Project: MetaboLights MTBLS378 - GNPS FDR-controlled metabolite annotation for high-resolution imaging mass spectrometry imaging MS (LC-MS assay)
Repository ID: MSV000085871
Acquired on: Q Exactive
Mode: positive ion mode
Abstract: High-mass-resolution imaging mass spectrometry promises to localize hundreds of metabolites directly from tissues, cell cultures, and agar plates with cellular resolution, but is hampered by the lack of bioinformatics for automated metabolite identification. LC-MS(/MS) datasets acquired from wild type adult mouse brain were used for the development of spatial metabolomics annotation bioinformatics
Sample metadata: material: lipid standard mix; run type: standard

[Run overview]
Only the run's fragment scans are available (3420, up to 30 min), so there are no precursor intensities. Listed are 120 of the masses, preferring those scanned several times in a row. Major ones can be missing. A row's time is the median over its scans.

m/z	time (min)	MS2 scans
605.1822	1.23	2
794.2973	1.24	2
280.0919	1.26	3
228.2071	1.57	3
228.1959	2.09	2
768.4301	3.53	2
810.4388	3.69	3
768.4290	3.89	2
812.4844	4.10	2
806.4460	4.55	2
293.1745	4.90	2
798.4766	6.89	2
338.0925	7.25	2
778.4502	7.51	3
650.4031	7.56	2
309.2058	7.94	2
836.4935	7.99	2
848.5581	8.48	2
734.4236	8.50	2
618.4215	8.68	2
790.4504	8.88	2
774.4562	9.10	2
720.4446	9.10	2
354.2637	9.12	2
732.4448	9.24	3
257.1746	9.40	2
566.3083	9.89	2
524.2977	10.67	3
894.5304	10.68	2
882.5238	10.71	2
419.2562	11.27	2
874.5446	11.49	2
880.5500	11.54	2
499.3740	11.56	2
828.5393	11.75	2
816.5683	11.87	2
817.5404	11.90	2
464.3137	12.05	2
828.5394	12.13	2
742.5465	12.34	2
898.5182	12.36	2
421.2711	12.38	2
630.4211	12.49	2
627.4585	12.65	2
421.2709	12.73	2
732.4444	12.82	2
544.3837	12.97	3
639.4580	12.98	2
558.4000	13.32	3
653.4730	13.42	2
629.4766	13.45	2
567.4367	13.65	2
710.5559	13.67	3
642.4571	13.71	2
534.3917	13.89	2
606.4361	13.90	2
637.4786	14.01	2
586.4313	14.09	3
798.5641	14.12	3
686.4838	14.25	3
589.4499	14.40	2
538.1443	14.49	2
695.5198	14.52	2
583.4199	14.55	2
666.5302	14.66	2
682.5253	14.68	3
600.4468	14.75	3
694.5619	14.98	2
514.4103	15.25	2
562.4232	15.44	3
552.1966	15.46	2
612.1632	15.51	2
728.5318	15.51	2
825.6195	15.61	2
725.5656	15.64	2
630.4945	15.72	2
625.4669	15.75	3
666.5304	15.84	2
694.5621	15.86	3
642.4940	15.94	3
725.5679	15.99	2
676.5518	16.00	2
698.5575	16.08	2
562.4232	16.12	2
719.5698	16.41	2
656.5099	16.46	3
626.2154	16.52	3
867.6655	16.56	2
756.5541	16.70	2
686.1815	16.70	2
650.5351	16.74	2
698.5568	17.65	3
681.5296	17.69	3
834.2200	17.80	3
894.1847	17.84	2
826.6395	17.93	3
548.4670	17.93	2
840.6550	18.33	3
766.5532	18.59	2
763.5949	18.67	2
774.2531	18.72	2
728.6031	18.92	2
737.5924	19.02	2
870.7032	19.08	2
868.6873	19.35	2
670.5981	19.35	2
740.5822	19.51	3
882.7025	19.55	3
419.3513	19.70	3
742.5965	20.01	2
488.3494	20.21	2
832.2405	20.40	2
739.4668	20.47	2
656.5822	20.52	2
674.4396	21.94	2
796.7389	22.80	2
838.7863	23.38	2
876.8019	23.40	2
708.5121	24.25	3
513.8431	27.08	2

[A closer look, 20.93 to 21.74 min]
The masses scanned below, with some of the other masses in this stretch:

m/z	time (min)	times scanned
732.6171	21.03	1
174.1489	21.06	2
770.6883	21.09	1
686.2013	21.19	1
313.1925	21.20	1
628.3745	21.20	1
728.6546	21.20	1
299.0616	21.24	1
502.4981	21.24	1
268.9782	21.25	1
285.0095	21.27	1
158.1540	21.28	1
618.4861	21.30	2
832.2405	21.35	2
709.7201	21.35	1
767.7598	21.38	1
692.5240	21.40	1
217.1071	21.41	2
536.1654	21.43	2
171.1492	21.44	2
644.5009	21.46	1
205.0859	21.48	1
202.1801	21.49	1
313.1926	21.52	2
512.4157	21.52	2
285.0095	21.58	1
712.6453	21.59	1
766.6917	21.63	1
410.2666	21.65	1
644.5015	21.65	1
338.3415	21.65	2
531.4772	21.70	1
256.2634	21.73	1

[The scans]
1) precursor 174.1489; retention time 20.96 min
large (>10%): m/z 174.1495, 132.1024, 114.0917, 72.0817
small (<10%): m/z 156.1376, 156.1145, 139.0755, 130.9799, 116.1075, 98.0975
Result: Likely formula C9H19NO2 ([M+H]+, ion C9H20NO2+). (p = 0.98).
Fragment ions:
- 174.1495 C9H20NO2+ (precursor)
- 156.1376 C9H18NO+ (loss of H2O)
- 132.1024 C6H14NO2+ (loss of C3H6)
- 116.1075 C6H14NO+ (loss of C3H6O)
- 114.0917 C6H12NO+ (loss of C3H8O)
- 98.0975 C6H12N+ (loss of C3H8O2)
- 72.0817 C4H10N+ (loss of C5H10O2)
Chance of each structure for C9H19NO2 [M+H]+:
- CC(=O)CC(C)NC(C)(C)CO (in silico), p=0.14
- something else, p=0.86

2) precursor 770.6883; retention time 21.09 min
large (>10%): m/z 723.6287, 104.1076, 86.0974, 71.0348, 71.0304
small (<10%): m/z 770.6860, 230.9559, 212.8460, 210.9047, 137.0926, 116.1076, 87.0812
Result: By mass alone: 116.1076 C6H14NO+, 104.1076 C5H14NO+, 87.0812 C5H11O+. Possible markers: 104.1076 (choline).

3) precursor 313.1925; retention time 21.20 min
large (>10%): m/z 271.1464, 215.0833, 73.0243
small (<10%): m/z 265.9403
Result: Tentative composition C19H25N2O2+.

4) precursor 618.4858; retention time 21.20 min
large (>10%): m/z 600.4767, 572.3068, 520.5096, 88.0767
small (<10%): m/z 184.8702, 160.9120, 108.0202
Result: Candidate ion formulas, none certain: C36H64N3O5+ 0.49; C34H69NO6P+ 0.44.

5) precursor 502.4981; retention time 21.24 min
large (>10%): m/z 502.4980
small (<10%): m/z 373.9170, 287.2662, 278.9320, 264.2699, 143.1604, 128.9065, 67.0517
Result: Tentative composition C34H64NO+. A better scan would help confirm this.

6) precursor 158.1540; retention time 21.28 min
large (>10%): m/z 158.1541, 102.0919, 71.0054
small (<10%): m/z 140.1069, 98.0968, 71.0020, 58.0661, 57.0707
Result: Likely formula C9H19NO ([M+H]+, ion C9H20NO+). (p = 0.90).
Fragment ions:
- 158.1541 C9H20NO+ (precursor)
- 102.0919 C5H12NO+ (loss of C4H8)
- 98.0968 C6H12N+ (loss of C3H8O)
- 58.0661 C3H8N+ (loss of C6H12O)
- 57.0707 C4H9+ (loss of C5H11NO)

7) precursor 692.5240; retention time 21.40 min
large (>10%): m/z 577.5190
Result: Tentative composition C37H75NO8P+. (p = 0.80) Class: Glycerophospholipids.

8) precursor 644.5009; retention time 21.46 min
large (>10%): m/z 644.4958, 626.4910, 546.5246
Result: A weak lead: CerP 36:2;O2, C36H70NO6P, [M+H]+. A better scan would help confirm this. (p = 0.54).
Fragment ions:
- 644.4958 C36H71NO6P+ (precursor)
- 626.4910 C36H69NO5P+ (loss of H2O)
- 546.5246 C36H68NO2+ (loss of H3PO4)

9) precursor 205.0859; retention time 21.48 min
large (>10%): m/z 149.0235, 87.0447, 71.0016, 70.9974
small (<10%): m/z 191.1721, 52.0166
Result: Tentative composition C12H13O3+. A better scan would help confirm this. (p = 0.88).
Fragment ions:
- 149.0235 C8H5O3+ (loss of C4H8)
- 87.0447 C4H7O2+ (loss of C8H6O)

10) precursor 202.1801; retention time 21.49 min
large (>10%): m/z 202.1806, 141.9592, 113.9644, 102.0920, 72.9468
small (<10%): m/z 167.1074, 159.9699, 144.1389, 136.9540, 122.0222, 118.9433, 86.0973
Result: The ion is C11H24NO2+.

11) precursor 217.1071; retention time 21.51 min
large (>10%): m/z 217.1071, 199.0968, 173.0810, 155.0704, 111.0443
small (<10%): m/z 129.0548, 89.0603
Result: Tentative composition C10H17O5+. A better scan would help confirm this. (p = 0.62).
Fragment ions:
- 217.1071 C10H17O5+ (precursor)
- 199.0968 C10H15O4+ (loss of H2O)
- 173.0810 C8H13O4+ (loss of C2H4O)
- 155.0704 C8H11O3+ (loss of C2H6O2)
- 129.0548 C6H9O3+ (loss of C4H8O2)
- 111.0443 C6H7O2+ (loss of C4H10O3)
- 89.0603 C4H9O2+ (loss of C6H8O3)
Chance of each structure for C10H16O5 [M+H]+:
- Lactone G (AA-DEG), O=C1CCCCC(=O)OCCOCCO1, p=0.34
- something else, p=0.66

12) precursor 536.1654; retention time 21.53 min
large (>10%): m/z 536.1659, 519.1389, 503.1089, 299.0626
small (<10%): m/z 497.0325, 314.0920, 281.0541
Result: Reads as siloxane background ion. A better scan would help confirm this. (p = 0.87)

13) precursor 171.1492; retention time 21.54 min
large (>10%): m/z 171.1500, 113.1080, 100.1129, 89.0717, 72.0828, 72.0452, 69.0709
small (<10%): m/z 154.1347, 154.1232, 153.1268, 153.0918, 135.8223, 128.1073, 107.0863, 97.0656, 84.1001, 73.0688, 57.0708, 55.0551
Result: Likely formula C9H18N2O ([M+H]+, ion C9H19N2O+). (p = 0.81).
Fragment ions:
- 171.1500 C9H19N2O+ (precursor)
- 154.1232 C9H16NO+ (loss of NH3)
- 128.1073 C7H14NO+ (loss of C2H5N)
- 113.1080 C6H13N2+ (loss of C3H6O)
- 107.0863 C8H11+
- 100.1129 C6H14N+ (loss of C3H5NO)
- 97.0656 C6H9O+ (loss of C3H10N2)
- 89.0717 C3H9N2O+ (loss of C6H10)
- 72.0452 C3H6NO+ (loss of C6H13N)
- 69.0709 C5H9+ (loss of C4H10N2O)
- 57.0708 C4H9+ (loss of C5H10N2O)
- 55.0551 C4H7+ (loss of C5H12N2O)

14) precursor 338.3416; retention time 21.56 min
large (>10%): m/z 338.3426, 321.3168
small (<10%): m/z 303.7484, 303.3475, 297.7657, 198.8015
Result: Tentative composition C22H44NO+. A better scan would help confirm this.

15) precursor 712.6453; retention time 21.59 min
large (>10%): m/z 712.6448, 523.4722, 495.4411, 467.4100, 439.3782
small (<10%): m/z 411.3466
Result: [M+NH4]+ of TG 40:0, C43H82O6 (rule-based lipid annotation).
Fragment ions:
- 712.6448 C43H86NO6+ (precursor)
- 523.4722 C33H63O4+ (loss of C10H23NO2)
- 495.4411 C31H59O4+
- 467.4100 C29H55O4+
- 439.3782 C27H51O4+
- 411.3466 C25H47O4+

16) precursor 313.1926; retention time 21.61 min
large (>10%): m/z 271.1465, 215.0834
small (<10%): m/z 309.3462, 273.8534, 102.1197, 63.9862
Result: Tentative composition C19H25N2O2+.

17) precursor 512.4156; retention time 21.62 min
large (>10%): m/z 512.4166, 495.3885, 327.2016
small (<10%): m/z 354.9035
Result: Tentative composition C26H58NO8+. A better scan would help confirm this. (p = 0.73).
Fragment ions:
- 512.4166 C26H58NO8+ (precursor)
- 495.3885 C26H55O8+ (loss of NH3)
- 327.2016 C14H31O8+ (loss of C12H27N)
Chance of each structure for C26H54O8 [M+NH4]+:
- Dodecylheptaglycol, CCCCCCCCCCCCOCCOCCOCCOCCOCCOCCOCCO, p=0.11
- CCCCCCCCCCC(C)OCCOCCOCCOCCOCCOCCOCCO (in silico), p=0.04
- CCCCCCCC(CCCC)OCCOCCOCCOCCOCCOCCOCCO, p=0.04
- something else, p=0.81

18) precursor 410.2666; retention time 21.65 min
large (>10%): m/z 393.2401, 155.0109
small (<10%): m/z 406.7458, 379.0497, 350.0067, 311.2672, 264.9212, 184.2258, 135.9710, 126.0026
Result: Candidate ion formulas, none certain: C21H36N3O5+ 0.69. The first would be C21H35N3O5 as [M+H]+.

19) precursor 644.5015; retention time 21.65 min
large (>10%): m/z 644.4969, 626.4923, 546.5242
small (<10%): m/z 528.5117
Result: A weak lead: CerP 36:2;O2, C36H70NO6P, [M+H]+. A better scan would help confirm this. (p = 0.54).
Fragment ions:
- 644.4969 C36H71NO6P+ (precursor)
- 626.4923 C36H69NO5P+ (loss of H2O)
- 546.5242 C36H68NO2+ (loss of H3PO4)

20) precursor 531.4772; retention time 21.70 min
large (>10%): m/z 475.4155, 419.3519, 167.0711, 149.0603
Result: [M+H]+ of C35H62O3; probably Irganox 1076, CCCCCCCCCCCCCCCCCCOC(=O)CCc1cc(C(C)(C)C)c(O)c(C(C)(C)C)c1 or a near isomer. (p = 0.88). Class: Fatty Acyls.
Fragment ions:
- 475.4155 C31H55O3+ (loss of C4H8)
- 419.3519 C27H47O3+ (loss of C8H16)
- 167.0711 C9H11O3+
- 149.0603 C9H9O2+
Chance of each structure for C35H62O3 [M+H]+:
- Irganox 1076, CCCCCCCCCCCCCCCCCCOC(=O)CCc1cc(C(C)(C)C)c(O)c(C(C)(C)C)c1, p=0.47
- something else, p=0.53

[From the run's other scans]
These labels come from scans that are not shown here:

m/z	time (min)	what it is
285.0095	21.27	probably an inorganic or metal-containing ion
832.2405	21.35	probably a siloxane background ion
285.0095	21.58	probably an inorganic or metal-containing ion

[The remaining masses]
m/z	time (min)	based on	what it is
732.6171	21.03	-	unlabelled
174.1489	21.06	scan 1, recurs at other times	probably C9H19NO2 [M+H]+ (perhaps background, or a peak's tail)
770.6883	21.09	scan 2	unlabelled
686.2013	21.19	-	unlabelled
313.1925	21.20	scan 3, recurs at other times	tentatively C19H25N2O2+ (perhaps background, or a peak's tail)
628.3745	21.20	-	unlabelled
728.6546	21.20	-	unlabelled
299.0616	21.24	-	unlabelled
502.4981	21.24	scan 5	tentatively C34H64NO+
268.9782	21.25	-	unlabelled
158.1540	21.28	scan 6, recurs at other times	probably C9H19NO [M+H]+ (perhaps background, or a peak's tail)
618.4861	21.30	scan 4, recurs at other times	unlabelled (perhaps background, or a peak's tail)
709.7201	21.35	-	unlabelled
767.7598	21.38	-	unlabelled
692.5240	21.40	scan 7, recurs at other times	tentatively C37H75NO8P+ (perhaps background, or a peak's tail)
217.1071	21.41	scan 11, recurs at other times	tentatively C10H17O5+ (perhaps background, or a peak's tail)
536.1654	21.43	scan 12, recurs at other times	probably a siloxane background ion (perhaps background, or a peak's tail)
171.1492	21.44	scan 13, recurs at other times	probably C9H18N2O [M+H]+ (perhaps background, or a peak's tail)
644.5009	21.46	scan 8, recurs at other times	tentatively CerP 36:2;O2, C36H70NO6P [M+H]+ (perhaps background, or a peak's tail)
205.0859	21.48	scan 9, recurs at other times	tentatively C12H13O3+ (perhaps background, or a peak's tail)
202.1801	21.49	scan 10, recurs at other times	probably C11H24NO2+ (perhaps background, or a peak's tail)
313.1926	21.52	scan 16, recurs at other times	tentatively C19H25N2O2+ (perhaps background, or a peak's tail)
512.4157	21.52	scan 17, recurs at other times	tentatively C26H58NO8+ (perhaps background, or a peak's tail)
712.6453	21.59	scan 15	TG 40:0, C43H82O6 [M+NH4]+
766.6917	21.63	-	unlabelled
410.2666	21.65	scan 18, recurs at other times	unlabelled (perhaps background, or a peak's tail)
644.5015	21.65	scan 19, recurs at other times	tentatively CerP 36:2;O2, C36H70NO6P [M+H]+ (perhaps background, or a peak's tail)
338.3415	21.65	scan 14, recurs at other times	tentatively C22H44NO+ (perhaps background, or a peak's tail)
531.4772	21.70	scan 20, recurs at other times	likely Irganox 1076 or an isomer, C35H62O3 [M+H]+, usually a lab contaminant (perhaps background, or a peak's tail)
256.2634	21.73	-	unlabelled